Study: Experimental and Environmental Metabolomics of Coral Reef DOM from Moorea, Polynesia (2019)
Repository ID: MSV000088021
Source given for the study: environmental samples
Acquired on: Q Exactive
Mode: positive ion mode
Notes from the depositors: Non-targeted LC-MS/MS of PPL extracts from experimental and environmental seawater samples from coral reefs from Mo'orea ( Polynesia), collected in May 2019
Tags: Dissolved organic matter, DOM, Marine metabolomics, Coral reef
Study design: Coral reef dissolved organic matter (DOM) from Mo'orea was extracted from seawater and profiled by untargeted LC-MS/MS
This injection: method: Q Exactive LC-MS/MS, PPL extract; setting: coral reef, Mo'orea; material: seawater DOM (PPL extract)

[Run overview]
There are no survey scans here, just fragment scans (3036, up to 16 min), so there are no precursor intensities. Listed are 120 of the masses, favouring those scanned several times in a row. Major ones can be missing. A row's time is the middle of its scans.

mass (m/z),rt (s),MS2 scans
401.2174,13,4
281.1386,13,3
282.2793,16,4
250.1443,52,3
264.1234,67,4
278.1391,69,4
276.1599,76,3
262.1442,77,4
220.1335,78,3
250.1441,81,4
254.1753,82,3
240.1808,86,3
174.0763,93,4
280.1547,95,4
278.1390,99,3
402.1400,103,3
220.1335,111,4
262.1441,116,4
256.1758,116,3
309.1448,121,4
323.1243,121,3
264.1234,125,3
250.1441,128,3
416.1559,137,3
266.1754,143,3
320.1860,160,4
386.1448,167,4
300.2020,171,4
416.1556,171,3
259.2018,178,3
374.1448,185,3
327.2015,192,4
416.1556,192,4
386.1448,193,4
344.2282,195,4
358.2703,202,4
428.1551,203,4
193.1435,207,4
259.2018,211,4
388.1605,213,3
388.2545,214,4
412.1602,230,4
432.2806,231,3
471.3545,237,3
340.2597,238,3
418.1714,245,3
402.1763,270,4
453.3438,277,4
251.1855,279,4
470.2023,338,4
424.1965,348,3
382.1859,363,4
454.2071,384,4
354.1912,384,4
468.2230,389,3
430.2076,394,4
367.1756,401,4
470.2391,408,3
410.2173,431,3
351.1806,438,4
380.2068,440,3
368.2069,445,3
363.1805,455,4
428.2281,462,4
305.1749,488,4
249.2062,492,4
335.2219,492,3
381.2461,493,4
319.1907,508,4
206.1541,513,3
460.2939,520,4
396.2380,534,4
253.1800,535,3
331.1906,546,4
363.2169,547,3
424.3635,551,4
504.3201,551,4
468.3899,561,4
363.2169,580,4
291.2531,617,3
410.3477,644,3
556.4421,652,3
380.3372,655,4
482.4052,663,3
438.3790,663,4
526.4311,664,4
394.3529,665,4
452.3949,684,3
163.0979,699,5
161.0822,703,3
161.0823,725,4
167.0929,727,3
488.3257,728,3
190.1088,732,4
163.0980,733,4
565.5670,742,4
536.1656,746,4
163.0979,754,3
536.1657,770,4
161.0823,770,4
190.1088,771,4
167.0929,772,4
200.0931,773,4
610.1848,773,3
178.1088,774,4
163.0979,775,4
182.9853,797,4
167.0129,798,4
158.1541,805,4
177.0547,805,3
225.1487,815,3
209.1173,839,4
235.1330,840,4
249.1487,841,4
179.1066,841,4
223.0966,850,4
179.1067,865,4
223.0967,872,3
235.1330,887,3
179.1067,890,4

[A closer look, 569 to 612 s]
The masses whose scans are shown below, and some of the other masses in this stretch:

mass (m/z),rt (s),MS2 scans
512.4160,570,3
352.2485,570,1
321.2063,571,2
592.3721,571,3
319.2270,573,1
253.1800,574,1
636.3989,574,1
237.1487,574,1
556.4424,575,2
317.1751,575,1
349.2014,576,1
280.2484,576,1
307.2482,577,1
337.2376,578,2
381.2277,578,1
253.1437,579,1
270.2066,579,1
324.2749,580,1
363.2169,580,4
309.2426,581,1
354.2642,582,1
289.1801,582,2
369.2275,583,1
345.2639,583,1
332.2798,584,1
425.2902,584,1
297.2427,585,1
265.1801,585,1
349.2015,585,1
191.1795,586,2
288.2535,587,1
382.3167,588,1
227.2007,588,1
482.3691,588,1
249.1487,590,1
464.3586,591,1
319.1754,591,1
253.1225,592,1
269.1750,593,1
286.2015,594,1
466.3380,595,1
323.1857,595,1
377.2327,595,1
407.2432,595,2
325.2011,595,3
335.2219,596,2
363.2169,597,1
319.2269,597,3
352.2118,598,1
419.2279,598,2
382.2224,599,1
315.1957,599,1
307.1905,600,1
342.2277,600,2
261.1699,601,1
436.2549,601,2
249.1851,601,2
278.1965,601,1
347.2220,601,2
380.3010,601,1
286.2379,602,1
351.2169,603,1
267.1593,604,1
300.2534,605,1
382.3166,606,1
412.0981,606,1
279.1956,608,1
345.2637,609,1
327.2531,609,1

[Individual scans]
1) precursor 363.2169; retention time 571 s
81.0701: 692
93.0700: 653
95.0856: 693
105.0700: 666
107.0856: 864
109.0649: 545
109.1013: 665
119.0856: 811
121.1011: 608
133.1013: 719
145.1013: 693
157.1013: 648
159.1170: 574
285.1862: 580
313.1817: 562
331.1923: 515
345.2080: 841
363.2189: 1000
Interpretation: The ion is C21H31O5+. Estimated probability 1.00.
Peak assignments:
- 81.0701 C6H9+
- 93.0700 C7H9+
- 95.0856 C7H11+
- 105.0700 C8H9+
- 107.0856 C8H11+
- 109.0649 C7H9O+
- 109.1013 C8H13+
- 119.0856 C9H11+
- 121.1011 C9H13+
- 133.1013 C10H13+
- 145.1013 C11H13+
- 157.1013 C12H13+
- 159.1170 C12H15+
- 363.2189 C21H31O5+ precursor

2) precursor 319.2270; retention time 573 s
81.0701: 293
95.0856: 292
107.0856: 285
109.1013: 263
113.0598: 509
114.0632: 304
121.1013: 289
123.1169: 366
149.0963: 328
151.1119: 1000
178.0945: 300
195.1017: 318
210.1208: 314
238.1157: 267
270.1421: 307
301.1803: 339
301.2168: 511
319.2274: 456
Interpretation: The ion is C20H31O3+. Estimated probability 1.00.
Peak assignments:
- 81.0701 C6H9+
- 95.0856 C7H11+
- 107.0856 C8H11+
- 109.1013 C8H13+
- 113.0598 C6H9O2+
- 121.1013 C9H13+ (loss of C11H18O3)
- 123.1169 C9H15+ (loss of C11H16O3)
- 149.0963 C10H13O+ (loss of C10H18O2)
- 151.1119 C10H15O+ (loss of C10H16O2)
- 195.1017 C11H15O3+ (loss of C9H16)
- 301.2168 C20H29O2+ (loss of H2O)
- 319.2274 C20H31O3+ precursor

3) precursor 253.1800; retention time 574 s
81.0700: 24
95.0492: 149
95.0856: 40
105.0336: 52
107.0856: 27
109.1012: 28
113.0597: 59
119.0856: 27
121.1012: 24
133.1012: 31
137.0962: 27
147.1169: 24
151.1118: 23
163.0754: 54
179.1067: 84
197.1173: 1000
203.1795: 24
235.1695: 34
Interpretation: Ion C15H25O3+, likely [M+H]+ of C15H24O3; structure open. Estimated probability 0.97.
Peak assignments:
- 95.0492 C6H7O+ (loss of C9H18O2)
- 95.0856 C7H11+ (loss of C8H14O3)
- 105.0336 C7H5O+
- 113.0597 C6H9O2+ (loss of C9H16O)
- 179.1067 C11H15O2+ (loss of C4H10O)
- 197.1173 C11H17O3+ (loss of C4H8)

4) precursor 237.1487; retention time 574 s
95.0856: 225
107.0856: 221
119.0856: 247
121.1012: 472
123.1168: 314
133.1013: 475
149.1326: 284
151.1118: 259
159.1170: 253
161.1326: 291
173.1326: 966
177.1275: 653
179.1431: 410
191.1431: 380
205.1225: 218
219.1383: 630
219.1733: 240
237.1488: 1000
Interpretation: The ion is C14H21O3+. Estimated probability 1.00.
Peak assignments:
- 95.0856 C7H11+ (loss of C7H10O3)
- 107.0856 C8H11+ (loss of C6H10O3)
- 119.0856 C9H11+ (loss of C5H10O3)
- 121.1012 C9H13+ (loss of C5H8O3)
- 123.1168 C9H15+ (loss of C5H6O3)
- 133.1013 C10H13+ (loss of C4H8O3)
- 149.1326 C11H17+ (loss of C3H4O3)
- 151.1118 C10H15O+ (loss of C4H6O2)
- 159.1170 C12H15+ (loss of C2H6O3)
- 161.1326 C12H17+ (loss of C2H4O3)
- 173.1326 C13H17+ (loss of CH2O2 + H2O)
- 177.1275 C12H17O+ (loss of C2H4O2)
- 179.1431 C12H19O+ (loss of C2H2O2)
- 191.1431 C13H19O+ (loss of CH2O2)
- 205.1225 C13H17O2+ (loss of CH4O)
- 219.1383 C14H19O2+ (loss of H2O)
- 237.1488 C14H21O3+ precursor

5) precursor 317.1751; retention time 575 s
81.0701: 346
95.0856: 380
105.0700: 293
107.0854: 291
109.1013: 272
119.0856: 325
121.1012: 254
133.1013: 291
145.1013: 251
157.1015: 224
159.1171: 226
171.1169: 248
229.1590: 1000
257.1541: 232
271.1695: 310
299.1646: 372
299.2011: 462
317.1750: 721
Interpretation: The ion is C19H25O4+. Estimated probability 1.00.
Peak assignments:
- 81.0701 C6H9+
- 95.0856 C7H11+
- 105.0700 C8H9+
- 107.0854 C8H11+
- 109.1013 C8H13+
- 119.0856 C9H11+ (loss of C10H14O4)
- 121.1012 C9H13+ (loss of C10H12O4)
- 133.1013 C10H13+ (loss of C9H12O4)
- 145.1013 C11H13+ (loss of C8H12O4)
- 157.1015 C12H13+ (loss of C7H12O4)
- 159.1171 C12H15+ (loss of C7H10O4)
- 171.1169 C13H15+ (loss of C6H10O4)
- 229.1590 C16H21O+ (loss of C3H4O3)
- 257.1541 C17H21O2+ (loss of C2H4O2)
- 271.1695 C18H23O2+ (loss of CH2O2)
- 299.1646 C19H23O3+ (loss of H2O)
- 317.1750 C19H25O4+ precursor

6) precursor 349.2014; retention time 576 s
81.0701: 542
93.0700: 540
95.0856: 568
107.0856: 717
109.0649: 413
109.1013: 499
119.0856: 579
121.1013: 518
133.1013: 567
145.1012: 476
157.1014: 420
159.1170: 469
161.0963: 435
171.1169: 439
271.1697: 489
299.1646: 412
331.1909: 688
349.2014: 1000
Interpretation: The ion is C20H29O5+. Estimated probability 1.00.
Peak assignments:
- 81.0701 C6H9+
- 93.0700 C7H9+
- 95.0856 C7H11+
- 107.0856 C8H11+
- 109.0649 C7H9O+
- 109.1013 C8H13+
- 119.0856 C9H11+
- 121.1013 C9H13+
- 133.1013 C10H13+
- 145.1012 C11H13+
- 157.1014 C12H13+ (loss of C8H16O5)
- 159.1170 C12H15+ (loss of C8H14O5)
- 161.0963 C11H13O+ (loss of C9H16O4)
- 171.1169 C13H15+ (loss of C7H14O5)
- 271.1697 C18H23O2+ (loss of C2H6O3)
- 299.1646 C19H23O3+
- 331.1909 C20H27O4+ (loss of H2O)
- 349.2014 C20H29O5+ precursor

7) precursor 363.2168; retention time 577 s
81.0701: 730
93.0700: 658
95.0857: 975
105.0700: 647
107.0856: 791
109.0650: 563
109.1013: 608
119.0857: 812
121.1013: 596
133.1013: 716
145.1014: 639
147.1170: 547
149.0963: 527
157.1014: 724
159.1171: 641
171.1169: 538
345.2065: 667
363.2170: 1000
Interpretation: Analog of 7-hydroxy-1,4a-dimethyl-9-oxo-7-propan-2-yl-2,3,4,4b,5,6,10,10a-octahydrophenanthrene-1-carboxylic acid (CC(C)C1(O)C=C2C(=O)CC3C(C)(C(=O)O)CCCC3(C)C2CC1); mass difference +27.9949, +CO. Ion C21H31O5+, neutral C21H30O5. The formula is firmer than the structure.
Peak assignments:
- 81.0701 C6H9+
- 93.0700 C7H9+
- 95.0857 C7H11+
- 105.0700 C8H9+
- 107.0856 C8H11+
- 109.0650 C7H9O+
- 109.1013 C8H13+
- 119.0857 C9H11+
- 121.1013 C9H13+
- 133.1013 C10H13+
- 145.1014 C11H13+
- 147.1170 C11H15+
- 149.0963 C10H13O+
- 157.1014 C12H13+
- 159.1171 C12H15+
- 171.1169 C13H15+ (loss of C8H16O5)
- 363.2170 C21H31O5+ precursor

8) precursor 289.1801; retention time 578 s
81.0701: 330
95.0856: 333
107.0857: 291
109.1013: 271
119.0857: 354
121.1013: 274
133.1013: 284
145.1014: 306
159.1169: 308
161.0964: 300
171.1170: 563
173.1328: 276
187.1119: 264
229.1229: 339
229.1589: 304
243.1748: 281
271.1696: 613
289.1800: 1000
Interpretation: The ion is C18H25O3+. Estimated probability 0.99.
Peak assignments:
- 81.0701 C6H9+
- 95.0856 C7H11+ (loss of C11H14O3)
- 107.0857 C8H11+ (loss of C10H14O3)
- 109.1013 C8H13+ (loss of C10H12O3)
- 119.0857 C9H11+ (loss of C9H14O3)
- 121.1013 C9H13+ (loss of C9H12O3)
- 133.1013 C10H13+ (loss of C8H12O3)
- 145.1014 C11H13+ (loss of C7H12O3)
- 159.1169 C12H15+ (loss of C6H10O3)
- 161.0964 C11H13O+ (loss of C7H12O2)
- 171.1170 C13H15+ (loss of C5H10O3)
- 173.1328 C13H17+ (loss of C5H8O3)
- 187.1119 C13H15O+ (loss of C5H10O2)
- 229.1229 C15H17O2+ (loss of C3H8O)
- 229.1589 C16H21O+ (loss of C2H4O2)
- 243.1748 C17H23O+ (loss of CH2O2)
- 271.1696 C18H23O2+ (loss of H2O)
- 289.1800 C18H25O3+ precursor

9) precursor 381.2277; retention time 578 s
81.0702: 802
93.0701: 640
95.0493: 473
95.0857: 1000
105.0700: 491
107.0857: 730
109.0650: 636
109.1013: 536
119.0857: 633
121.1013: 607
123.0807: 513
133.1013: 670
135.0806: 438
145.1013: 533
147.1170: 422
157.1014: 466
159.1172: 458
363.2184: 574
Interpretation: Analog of 5-[5-(acetyloxymethyl)-1,2,4a-trimethyl-7-oxo-3,4,8,8a-tetrahydro-2H-naphthalen-1-yl]-3-methylpentanoic acid (CC(=O)OCC1=CC(=O)CC2C1(C)CCC(C)C2(C)CCC(C)CC(=O)O); mass difference +1.9793, +O -CH2. Likely C21H32O6, observed as [M+H]+. Treat the relationship as a lead only.
Peak assignments:
- 81.0702 C6H9+
- 93.0701 C7H9+
- 95.0493 C6H7O+
- 95.0857 C7H11+
- 105.0700 C8H9+
- 107.0857 C8H11+
- 109.0650 C7H9O+
- 109.1013 C8H13+
- 119.0857 C9H11+
- 121.1013 C9H13+
- 123.0807 C8H11O+
- 133.1013 C10H13+
- 135.0806 C9H11O+
- 145.1013 C11H13+
- 147.1170 C11H15+
- 157.1014 C12H13+
- 159.1172 C12H15+

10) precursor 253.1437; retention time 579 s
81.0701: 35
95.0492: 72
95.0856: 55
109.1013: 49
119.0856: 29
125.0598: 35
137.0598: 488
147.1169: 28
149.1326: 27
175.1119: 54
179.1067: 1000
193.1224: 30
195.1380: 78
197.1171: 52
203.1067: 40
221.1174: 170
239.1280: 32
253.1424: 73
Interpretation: Ion C14H21O4+, likely [M+H]+ of C14H20O4; structure open. Estimated probability 0.88.
Peak assignments:
- 95.0492 C6H7O+ (loss of C8H14O3)
- 95.0856 C7H11+ (loss of C7H10O4)
- 109.1013 C8H13+ (loss of C6H8O4)
- 137.0598 C8H9O2+ (loss of C6H12O2)
- 175.1119 C12H15O+ (loss of C2H6O3)
- 179.1067 C11H15O2+ (loss of C3H6O2)
- 195.1380 C12H19O2+ (loss of C2H2O2)
- 197.1171 C11H17O3+ (loss of C3H4O)
- 203.1067 C13H15O2+
- 221.1174 C13H17O3+ (loss of CH4O)
- 253.1424 C14H21O4+ precursor

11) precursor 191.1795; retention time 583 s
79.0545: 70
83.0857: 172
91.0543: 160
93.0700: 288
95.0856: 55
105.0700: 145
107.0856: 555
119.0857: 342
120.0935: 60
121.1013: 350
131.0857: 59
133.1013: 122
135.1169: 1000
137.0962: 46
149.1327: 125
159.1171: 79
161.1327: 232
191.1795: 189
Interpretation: The ion is C14H23+. May be an in-source fragment. Estimated probability 1.00.
Peak assignments:
- 79.0545 C6H7+ (loss of C8H16)
- 83.0857 C6H11+ (loss of C8H12)
- 91.0543 C7H7+ (loss of C7H16)
- 93.0700 C7H9+ (loss of C7H14)
- 95.0856 C7H11+ (loss of C7H12)
- 105.0700 C8H9+ (loss of C6H14)
- 107.0856 C8H11+ (loss of C6H12)
- 119.0857 C9H11+ (loss of C5H12)
- 121.1013 C9H13+ (loss of C5H10)
- 133.1013 C10H13+ (loss of C4H10)
- 135.1169 C10H15+ (loss of C4H8)
- 149.1327 C11H17+ (loss of C3H6)
- 161.1327 C12H17+ (loss of C2H6)
- 191.1795 C14H23+ precursor

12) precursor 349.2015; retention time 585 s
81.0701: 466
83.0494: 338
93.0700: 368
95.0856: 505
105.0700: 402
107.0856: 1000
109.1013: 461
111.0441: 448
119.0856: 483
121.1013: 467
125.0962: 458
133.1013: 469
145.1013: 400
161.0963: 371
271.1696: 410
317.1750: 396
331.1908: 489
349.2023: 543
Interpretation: The ion is C20H29O5+. Estimated probability 1.00.
Peak assignments:
- 81.0701 C6H9+
- 83.0494 C5H7O+
- 93.0700 C7H9+
- 95.0856 C7H11+
- 105.0700 C8H9+
- 107.0856 C8H11+
- 109.1013 C8H13+
- 111.0441 C6H7O2+
- 119.0856 C9H11+
- 121.1013 C9H13+
- 125.0962 C8H13O+
- 133.1013 C10H13+
- 145.1013 C11H13+
- 161.0963 C11H13O+ (loss of C9H16O4)
- 271.1696 C18H23O2+ (loss of C2H6O3)
- 317.1750 C19H25O4+ (loss of CH4O)
- 331.1908 C20H27O4+ (loss of H2O)
- 349.2023 C20H29O5+ precursor

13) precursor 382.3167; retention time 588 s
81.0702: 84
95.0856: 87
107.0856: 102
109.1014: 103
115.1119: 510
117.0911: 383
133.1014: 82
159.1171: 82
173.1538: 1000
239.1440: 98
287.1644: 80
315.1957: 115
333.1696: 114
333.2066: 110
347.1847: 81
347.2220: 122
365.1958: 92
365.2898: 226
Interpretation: Ion C19H44NO6+, likely [M+NH4]+ of C19H40O6; structure open. Estimated probability 0.99. Likely class: Organooxygen compounds.
Peak assignments:
- 81.0702 C6H9+
- 95.0856 C7H11+
- 107.0856 C8H11+
- 109.1014 C8H13+
- 115.1119 C7H15O+
- 117.0911 C6H13O2+
- 133.1014 C10H13+
- 159.1171 C12H15+
- 173.1538 C10H21O2+
- 365.2898 C19H41O6+ (loss of NH3)

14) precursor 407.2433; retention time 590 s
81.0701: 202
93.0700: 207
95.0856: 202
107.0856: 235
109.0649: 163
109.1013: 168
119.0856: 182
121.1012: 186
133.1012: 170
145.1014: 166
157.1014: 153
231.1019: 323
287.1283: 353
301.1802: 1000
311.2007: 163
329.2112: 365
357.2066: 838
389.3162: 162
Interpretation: Ion C23H35O6+, likely [M+H]+ of C23H34O6; structure open. Estimated probability 0.89.
Peak assignments:
- 81.0701 C6H9+
- 93.0700 C7H9+
- 95.0856 C7H11+
- 107.0856 C8H11+
- 109.0649 C7H9O+
- 109.1013 C8H13+
- 119.0856 C9H11+
- 121.1012 C9H13+
- 133.1012 C10H13+
- 145.1014 C11H13+
- 157.1014 C12H13+
- 231.1019 C14H15O3+ (loss of C9H20O3)
- 301.1802 C19H25O3+ (loss of C4H10O3)
- 311.2007 C21H27O2+
- 329.2112 C21H29O3+ (loss of C2H6O3)
- 357.2066 C22H29O4+

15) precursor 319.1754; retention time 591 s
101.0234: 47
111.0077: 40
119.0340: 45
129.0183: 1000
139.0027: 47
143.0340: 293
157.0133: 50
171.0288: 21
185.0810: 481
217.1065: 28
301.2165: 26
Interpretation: Ion C15H27O7+, likely [M+H]+ of C15H26O7; structure open. Estimated probability 1.00. Likely class: Carboxylic acids and derivatives.
Structure candidates for C15H26O7 [M+H]+, most likely first:
- CCCCOC(=O)CC(O)(CC(=O)OCCCC)C(=O)OC (in silico) 0.12
- CCCCOC(=O)CC(O)(CC(=O)OC)C(=O)OCCCC (in silico) 0.07
- CCCCOC(CC(=O)OC)(CC(=O)OCCC)C(=O)OC 0.03
- other 0.78
Peak assignments:
- 101.0234 C4H5O3+
- 111.0077 C5H3O3+
- 119.0340 C4H7O4+
- 129.0183 C5H5O4+ (loss of C10H22O3)
- 143.0340 C6H7O4+ (loss of C9H20O3)
- 157.0133 C6H5O5+
- 185.0810 C9H13O4+ (loss of C6H14O3)

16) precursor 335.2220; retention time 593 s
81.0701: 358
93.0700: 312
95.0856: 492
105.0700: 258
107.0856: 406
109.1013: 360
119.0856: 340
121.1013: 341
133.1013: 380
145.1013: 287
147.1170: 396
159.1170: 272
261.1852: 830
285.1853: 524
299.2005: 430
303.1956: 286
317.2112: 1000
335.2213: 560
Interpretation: The ion is C20H31O4+. Estimated probability 1.00.
Peak assignments:
- 81.0701 C6H9+
- 93.0700 C7H9+
- 95.0856 C7H11+
- 105.0700 C8H9+
- 107.0856 C8H11+
- 109.1013 C8H13+
- 119.0856 C9H11+
- 121.1013 C9H13+
- 133.1013 C10H13+
- 145.1013 C11H13+ (loss of C9H18O4)
- 147.1170 C11H15+ (loss of C9H16O4)
- 159.1170 C12H15+ (loss of C8H16O4)
- 261.1852 C17H25O2+ (loss of C3H6O2)
- 285.1853 C19H25O2+
- 299.2005 C20H27O2+ (loss of 2 H2O)
- 303.1956 C19H27O3+ (loss of CH4O)
- 317.2112 C20H29O3+ (loss of H2O)
- 335.2213 C20H31O4+ precursor

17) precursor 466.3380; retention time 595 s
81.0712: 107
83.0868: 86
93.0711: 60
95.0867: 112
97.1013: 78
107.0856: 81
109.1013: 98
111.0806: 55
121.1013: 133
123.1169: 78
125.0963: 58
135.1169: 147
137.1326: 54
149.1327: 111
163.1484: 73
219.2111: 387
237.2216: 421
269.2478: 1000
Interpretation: Ion C23H48NO8+, likely [M+NH4]+ of C23H44O8; structure open. Estimated probability 0.99. Likely class: Fatty Acyls.
Peak assignments:
- 97.1013 C7H13+
- 107.0856 C8H11+
- 109.1013 C8H13+
- 111.0806 C7H11O+
- 121.1013 C9H13+
- 123.1169 C9H15+
- 125.0963 C8H13O+
- 135.1169 C10H15+
- 137.1326 C10H17+
- 149.1327 C11H17+
- 163.1484 C12H19+
- 219.2111 C16H27+
- 237.2216 C16H29O+
- 269.2478 C17H33O2+ (loss of C6H15NO6)

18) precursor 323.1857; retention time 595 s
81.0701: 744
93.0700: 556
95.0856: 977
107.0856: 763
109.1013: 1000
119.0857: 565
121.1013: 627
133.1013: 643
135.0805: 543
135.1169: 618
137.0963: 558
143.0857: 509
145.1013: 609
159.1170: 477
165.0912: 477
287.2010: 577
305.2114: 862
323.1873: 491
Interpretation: The ion is C18H27O5+. Estimated probability 1.00.
Peak assignments:
- 81.0701 C6H9+
- 93.0700 C7H9+
- 95.0856 C7H11+
- 107.0856 C8H11+
- 109.1013 C8H13+
- 119.0857 C9H11+
- 121.1013 C9H13+
- 133.1013 C10H13+ (loss of C8H14O5)
- 135.0805 C9H11O+ (loss of C9H16O4)
- 135.1169 C10H15+ (loss of C8H12O5)
- 137.0963 C9H13O+ (loss of C9H14O4)
- 143.0857 C11H11+ (loss of C7H16O5)
- 145.1013 C11H13+ (loss of C7H14O5)
- 159.1170 C12H15+ (loss of C6H12O5)
- 165.0912 C10H13O2+ (loss of C8H14O3)
- 323.1873 C18H27O5+ precursor

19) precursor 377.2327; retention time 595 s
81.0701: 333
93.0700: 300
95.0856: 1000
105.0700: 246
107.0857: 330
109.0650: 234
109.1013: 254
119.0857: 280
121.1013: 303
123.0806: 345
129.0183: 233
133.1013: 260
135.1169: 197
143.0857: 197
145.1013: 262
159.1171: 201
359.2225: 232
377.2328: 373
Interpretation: The ion is C22H33O5+. Estimated probability 1.00.
Peak assignments:
- 81.0701 C6H9+
- 93.0700 C7H9+
- 95.0856 C7H11+
- 105.0700 C8H9+
- 107.0857 C8H11+
- 109.0650 C7H9O+
- 109.1013 C8H13+
- 119.0857 C9H11+
- 121.1013 C9H13+
- 123.0806 C8H11O+
- 129.0183 C5H5O4+
- 133.1013 C10H13+
- 135.1169 C10H15+
- 143.0857 C11H11+
- 145.1013 C11H13+
- 159.1171 C12H15+
- 359.2225 C22H31O4+ (loss of H2O)
- 377.2328 C22H33O5+ precursor

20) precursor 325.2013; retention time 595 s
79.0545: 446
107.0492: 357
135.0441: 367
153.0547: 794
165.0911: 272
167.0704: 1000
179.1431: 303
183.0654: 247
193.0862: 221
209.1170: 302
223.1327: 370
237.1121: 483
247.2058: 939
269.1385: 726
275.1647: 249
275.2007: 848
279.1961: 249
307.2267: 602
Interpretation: The ion is C18H29O5+. Estimated probability 0.99.
Peak assignments:
- 79.0545 C6H7+
- 107.0492 C7H7O+
- 135.0441 C8H7O2+ (loss of C10H22O3)
- 153.0547 C8H9O3+ (loss of C10H20O2)
- 165.0911 C10H13O2+ (loss of C8H16O3)
- 167.0704 C9H11O3+ (loss of C9H18O2)
- 179.1431 C12H19O+ (loss of C6H10O4)
- 183.0654 C9H11O4+ (loss of C9H18O)
- 193.0862 C11H13O3+ (loss of C7H16O2)
- 209.1170 C12H17O3+ (loss of C6H12O2)
- 223.1327 C13H19O3+ (loss of C5H10O2)
- 237.1121 C13H17O4+ (loss of C5H12O)
- 247.2058 C17H27O+ (loss of CH2O4)
- 269.1385 C14H21O5+ (loss of C4H8)
- 275.1647 C17H23O3+
- 279.1961 C17H27O3+ (loss of CH2O2)

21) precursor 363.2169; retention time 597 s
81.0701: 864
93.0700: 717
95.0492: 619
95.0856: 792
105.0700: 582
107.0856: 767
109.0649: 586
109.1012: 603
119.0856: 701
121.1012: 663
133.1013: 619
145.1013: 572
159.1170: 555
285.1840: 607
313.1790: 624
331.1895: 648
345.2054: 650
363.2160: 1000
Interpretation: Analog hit: 5-[5-(acetyloxymethyl)-1,2,4a-trimethyl-7-oxo-3,4,8,8a-tetrahydro-2H-naphthalen-1-yl]-3-methylpentanoic acid | CC(=O)OCC1=CC(=O)CC2C1(C)CCC(C)C2(C)CCC(C)CC(=O)O | [M+H-H2O]+ | delta +1.9793 | +O -CH2. That gives C21H31O5+. The formula is firmer than the structure.
Peak assignments:
- 81.0701 C6H9+
- 93.0700 C7H9+
- 95.0492 C6H7O+
- 95.0856 C7H11+
- 105.0700 C8H9+
- 107.0856 C8H11+
- 109.0649 C7H9O+
- 109.1012 C8H13+
- 119.0856 C9H11+
- 121.1012 C9H13+
- 133.1013 C10H13+
- 145.1013 C11H13+
- 159.1170 C12H15+
- 363.2160 C21H31O5+ precursor

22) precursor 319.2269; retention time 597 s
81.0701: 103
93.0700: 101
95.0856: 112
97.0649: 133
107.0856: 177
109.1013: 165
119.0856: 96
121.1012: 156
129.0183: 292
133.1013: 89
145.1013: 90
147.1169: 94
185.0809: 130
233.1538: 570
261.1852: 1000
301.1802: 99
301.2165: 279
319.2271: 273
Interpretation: The ion is C20H31O3+. Estimated probability 1.00.
Peak assignments:
- 81.0701 C6H9+
- 93.0700 C7H9+
- 95.0856 C7H11+
- 97.0649 C6H9O+
- 107.0856 C8H11+
- 109.1013 C8H13+
- 119.0856 C9H11+
- 121.1012 C9H13+ (loss of C11H18O3)
- 133.1013 C10H13+ (loss of C10H18O3)
- 145.1013 C11H13+ (loss of C9H18O3)
- 147.1169 C11H15+ (loss of C9H16O3)
- 233.1538 C15H21O2+ (loss of C5H10O)
- 261.1852 C17H25O2+ (loss of C3H6O)
- 301.2165 C20H29O2+ (loss of H2O)
- 319.2271 C20H31O3+ precursor

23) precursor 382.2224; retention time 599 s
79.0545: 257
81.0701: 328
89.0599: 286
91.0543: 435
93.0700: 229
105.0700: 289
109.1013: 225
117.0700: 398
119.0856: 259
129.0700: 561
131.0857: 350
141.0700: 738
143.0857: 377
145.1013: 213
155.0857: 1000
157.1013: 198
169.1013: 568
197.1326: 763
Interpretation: Ion C20H32NO6+, likely [M+NH4]+ of C20H28O6; structure open. Estimated probability 0.84.
Peak assignments:
- 79.0545 C6H7+
- 81.0701 C6H9+
- 89.0599 C4H9O2+
- 91.0543 C7H7+
- 93.0700 C7H9+
- 105.0700 C8H9+
- 109.1013 C8H13+
- 117.0700 C9H9+
- 119.0856 C9H11+
- 129.0700 C10H9+
- 131.0857 C10H11+
- 141.0700 C11H9+
- 143.0857 C11H11+
- 145.1013 C11H13+
- 155.0857 C12H11+
- 157.1013 C12H13+
- 169.1013 C13H13+
- 197.1326 C15H17+

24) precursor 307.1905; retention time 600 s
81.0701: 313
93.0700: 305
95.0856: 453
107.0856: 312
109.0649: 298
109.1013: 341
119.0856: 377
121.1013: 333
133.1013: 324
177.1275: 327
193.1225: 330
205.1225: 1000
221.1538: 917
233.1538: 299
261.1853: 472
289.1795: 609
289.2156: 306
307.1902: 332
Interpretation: The ion is C18H27O4+. Estimated probability 0.98.
Peak assignments:
- 81.0701 C6H9+
- 93.0700 C7H9+
- 95.0856 C7H11+
- 107.0856 C8H11+
- 109.0649 C7H9O+ (loss of C11H18O3)
- 109.1013 C8H13+ (loss of C10H14O4)
- 119.0856 C9H11+ (loss of C9H16O4)
- 121.1013 C9H13+ (loss of C9H14O4)
- 133.1013 C10H13+ (loss of C8H14O4)
- 177.1275 C12H17O+ (loss of C6H10O3)
- 193.1225 C12H17O2+ (loss of C6H10O2)
- 205.1225 C13H17O2+ (loss of C5H10O2)
- 221.1538 C14H21O2+ (loss of C4H6O2)
- 233.1538 C15H21O2+ (loss of C3H6O2)
- 261.1853 C17H25O2+ (loss of CH2O2)
- 289.1795 C18H25O3+ (loss of H2O)
- 307.1902 C18H27O4+ precursor

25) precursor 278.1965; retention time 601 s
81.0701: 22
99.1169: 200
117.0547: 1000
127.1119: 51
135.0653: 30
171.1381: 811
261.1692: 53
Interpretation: Ion C13H28NO5+, likely [M+NH4]+ of C13H24O5; structure open. Estimated probability 0.98.
Peak assignments:
- 99.1169 C7H15+ (loss of C6H13NO5)
- 117.0547 C5H9O3+ (loss of C8H19NO2)
- 127.1119 C8H15O+ (loss of C5H13NO4)
- 171.1381 C10H19O2+ (loss of C3H9NO3)
- 261.1692 C13H25O5+ (loss of NH3)

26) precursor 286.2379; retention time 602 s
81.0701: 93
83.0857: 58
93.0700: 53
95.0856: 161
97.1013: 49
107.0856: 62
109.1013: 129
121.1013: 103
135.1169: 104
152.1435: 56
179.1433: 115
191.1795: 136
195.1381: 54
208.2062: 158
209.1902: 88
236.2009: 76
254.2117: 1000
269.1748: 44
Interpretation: Ion C16H32NO3+, likely [M+H]+ of C16H31NO3; structure open. Estimated probability 0.98.
Peak assignments:
- 81.0701 C6H9+
- 83.0857 C6H11+
- 93.0700 C7H9+
- 95.0856 C7H11+ (loss of C9H21NO3)
- 97.1013 C7H13+ (loss of C9H19NO3)
- 107.0856 C8H11+
- 109.1013 C8H13+ (loss of C8H19NO3)
- 121.1013 C9H13+
- 135.1169 C10H15+
- 152.1435 C10H18N+ (loss of C6H14O3)
- 191.1795 C14H23+
- 208.2062 C14H26N+ (loss of C2H6O3)
- 209.1902 C14H25O+ (loss of C2H7NO2)
- 236.2009 C15H26NO+
- 254.2117 C15H28NO2+ (loss of CH4O)

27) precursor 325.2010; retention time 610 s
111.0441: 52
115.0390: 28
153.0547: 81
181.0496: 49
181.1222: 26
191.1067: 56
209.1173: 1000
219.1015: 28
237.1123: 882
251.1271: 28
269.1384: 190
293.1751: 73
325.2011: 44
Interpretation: Best ion formula, uncertain: C18H29O5+. Estimated probability 0.84.
Peak assignments:
- 111.0441 C6H7O2+
- 153.0547 C8H9O3+ (loss of C10H20O2)
- 181.0496 C9H9O4+ (loss of C9H20O)
- 191.1067 C12H15O2+ (loss of C6H14O3)
- 209.1173 C12H17O3+ (loss of C6H12O2)
- 237.1123 C13H17O4+ (loss of C5H12O)
- 269.1384 C14H21O5+ (loss of C4H8)
- 293.1751 C17H25O4+ (loss of CH4O)
- 325.2011 C18H29O5+ precursor

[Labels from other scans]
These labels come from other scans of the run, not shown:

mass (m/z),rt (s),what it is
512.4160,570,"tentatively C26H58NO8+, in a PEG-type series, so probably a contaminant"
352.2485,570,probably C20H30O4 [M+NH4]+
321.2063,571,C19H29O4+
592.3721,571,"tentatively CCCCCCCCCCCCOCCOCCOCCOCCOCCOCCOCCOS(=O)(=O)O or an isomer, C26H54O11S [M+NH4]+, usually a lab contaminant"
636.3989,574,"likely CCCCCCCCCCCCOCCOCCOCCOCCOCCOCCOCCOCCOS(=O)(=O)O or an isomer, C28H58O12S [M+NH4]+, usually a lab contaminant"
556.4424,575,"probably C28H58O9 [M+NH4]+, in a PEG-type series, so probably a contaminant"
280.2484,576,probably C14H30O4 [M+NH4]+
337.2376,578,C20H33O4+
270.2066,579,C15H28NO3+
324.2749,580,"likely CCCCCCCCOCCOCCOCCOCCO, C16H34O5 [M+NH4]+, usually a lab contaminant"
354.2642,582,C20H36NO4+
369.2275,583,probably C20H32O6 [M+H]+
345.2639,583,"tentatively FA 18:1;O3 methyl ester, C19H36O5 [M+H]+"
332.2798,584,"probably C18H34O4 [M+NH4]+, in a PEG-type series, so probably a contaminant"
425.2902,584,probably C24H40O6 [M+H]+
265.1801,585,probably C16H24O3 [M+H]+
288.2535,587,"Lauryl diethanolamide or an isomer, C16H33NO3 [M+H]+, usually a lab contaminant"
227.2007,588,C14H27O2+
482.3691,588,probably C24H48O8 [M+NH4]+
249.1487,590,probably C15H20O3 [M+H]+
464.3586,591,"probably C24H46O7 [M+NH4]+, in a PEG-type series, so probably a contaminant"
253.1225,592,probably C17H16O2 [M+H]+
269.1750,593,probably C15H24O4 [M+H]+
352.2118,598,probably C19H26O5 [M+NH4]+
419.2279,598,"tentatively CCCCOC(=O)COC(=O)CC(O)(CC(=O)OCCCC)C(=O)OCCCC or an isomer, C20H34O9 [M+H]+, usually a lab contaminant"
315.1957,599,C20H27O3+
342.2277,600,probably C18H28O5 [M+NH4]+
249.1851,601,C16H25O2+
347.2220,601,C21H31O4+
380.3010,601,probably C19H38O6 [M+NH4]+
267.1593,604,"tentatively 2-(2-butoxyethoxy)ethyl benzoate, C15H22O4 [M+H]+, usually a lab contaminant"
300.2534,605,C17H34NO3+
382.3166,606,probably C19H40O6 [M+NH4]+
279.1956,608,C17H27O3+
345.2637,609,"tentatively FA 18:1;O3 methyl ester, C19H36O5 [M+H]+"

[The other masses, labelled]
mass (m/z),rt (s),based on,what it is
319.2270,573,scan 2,C20H31O3+
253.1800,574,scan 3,probably C15H24O3 [M+H]+
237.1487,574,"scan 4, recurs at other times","C14H21O3+ (perhaps background, or a peak's tail)"
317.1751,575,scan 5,C19H25O4+
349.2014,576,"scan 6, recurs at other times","C20H29O5+ (perhaps background, or a peak's tail)"
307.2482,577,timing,"probably [M+H]+ of the molecule that gives 324.2749 (likely CCCCCCCCOCCOCCOCCOCCO), usually a lab contaminant"
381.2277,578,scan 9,probably C21H32O6 [M+H]+
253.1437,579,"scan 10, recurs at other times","probably C14H20O4 [M+H]+ (perhaps background, or a peak's tail)"
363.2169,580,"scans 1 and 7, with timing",probably [M+H-H2O]+ of the molecule that gives 381.2277 (C21H32O6)
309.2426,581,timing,probably [M+H-2H2O]+ of the molecule that gives 345.2639 (tentatively FA 18:1;O3 methyl ester)
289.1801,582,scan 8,C18H25O3+
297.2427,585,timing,"probably [M+H-H2O]+ of the molecule that gives 332.2798 (C18H34O4), in a PEG-type series, so probably a contaminant"
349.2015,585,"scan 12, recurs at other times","C20H29O5+ (perhaps background, or a peak's tail)"
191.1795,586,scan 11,C14H23+
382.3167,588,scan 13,probably C19H40O6 [M+NH4]+
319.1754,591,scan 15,probably C15H26O7 [M+H]+
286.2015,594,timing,probably [M+NH4]+ of the molecule that gives 269.1750 (C15H24O4)
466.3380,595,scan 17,probably C23H44O8 [M+NH4]+
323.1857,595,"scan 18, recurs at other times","C18H27O5+ (perhaps background, or a peak's tail)"
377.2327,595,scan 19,C22H33O5+
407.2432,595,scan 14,probably C23H34O6 [M+H]+
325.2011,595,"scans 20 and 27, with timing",probably [M+H]+ of the molecule that gives 342.2277 (C18H28O5)
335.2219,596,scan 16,C20H31O4+
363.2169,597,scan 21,C21H31O5+
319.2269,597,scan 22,C20H31O3+
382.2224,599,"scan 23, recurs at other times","probably C20H28O6 [M+NH4]+ (perhaps background, or a peak's tail)"
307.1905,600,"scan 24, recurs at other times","C18H27O4+ (perhaps background, or a peak's tail)"
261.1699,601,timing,probably [M+H]+ of the molecule that gives 278.1965 (C13H24O5)
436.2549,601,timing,"probably [M+NH4]+ of the molecule that gives 419.2279 (C20H34O9), usually a lab contaminant"
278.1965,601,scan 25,probably C13H24O5 [M+NH4]+
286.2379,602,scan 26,probably C16H31NO3 [M+H]+
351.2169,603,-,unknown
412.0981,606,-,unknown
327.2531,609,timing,probably [M+H-H2O]+ of the molecule that gives 345.2637 (tentatively FA 18:1;O3 methyl ester)

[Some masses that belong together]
- At 578 s, 2 masses probably come from one molecule, C21H32O6: 381.2277 [M+H]+ and 363.2169 [M+H-H2O]+.
- At 580 s, 2 masses probably come from one molecule, likely CCCCCCCCOCCOCCOCCOCCO (C16H34O5), usually a lab contaminant: 324.2749 [M+NH4]+ and 307.2482 [M+H]+.
- At 583 s, 2 masses probably come from one molecule, tentatively FA 18:1;O3 methyl ester (C19H36O5): 345.2639 [M+H]+ and 309.2426 [M+H-2H2O]+.
- At 584 s, 2 masses probably come from one molecule, C18H34O4, in a PEG-type series, so probably a contaminant: 332.2798 [M+NH4]+ and 297.2427 [M+H-H2O]+.
- At 593 s, 2 masses probably come from one molecule, C15H24O4: 269.1750 [M+H]+ and 286.2015 [M+NH4]+.
- At 598 s, 2 masses probably come from one molecule, tentatively CCCCOC(=O)COC(=O)CC(O)(CC(=O)OCCCC)C(=O)OCCCC or an isomer (C20H34O9), usually a lab contaminant: 419.2279 [M+H]+ and 436.2549 [M+NH4]+.
- At 600 s, 2 masses probably come from one molecule, C18H28O5: 342.2277 [M+NH4]+ and 325.2011 [M+H]+.
- At 601 s, 2 masses probably come from one molecule, C13H24O5: 278.1965 [M+NH4]+ and 261.1699 [M+H]+.
- At 609 s, 2 masses probably come from one molecule, tentatively FA 18:1;O3 methyl ester (C19H36O5): 345.2637 [M+H]+ and 327.2531 [M+H-H2O]+.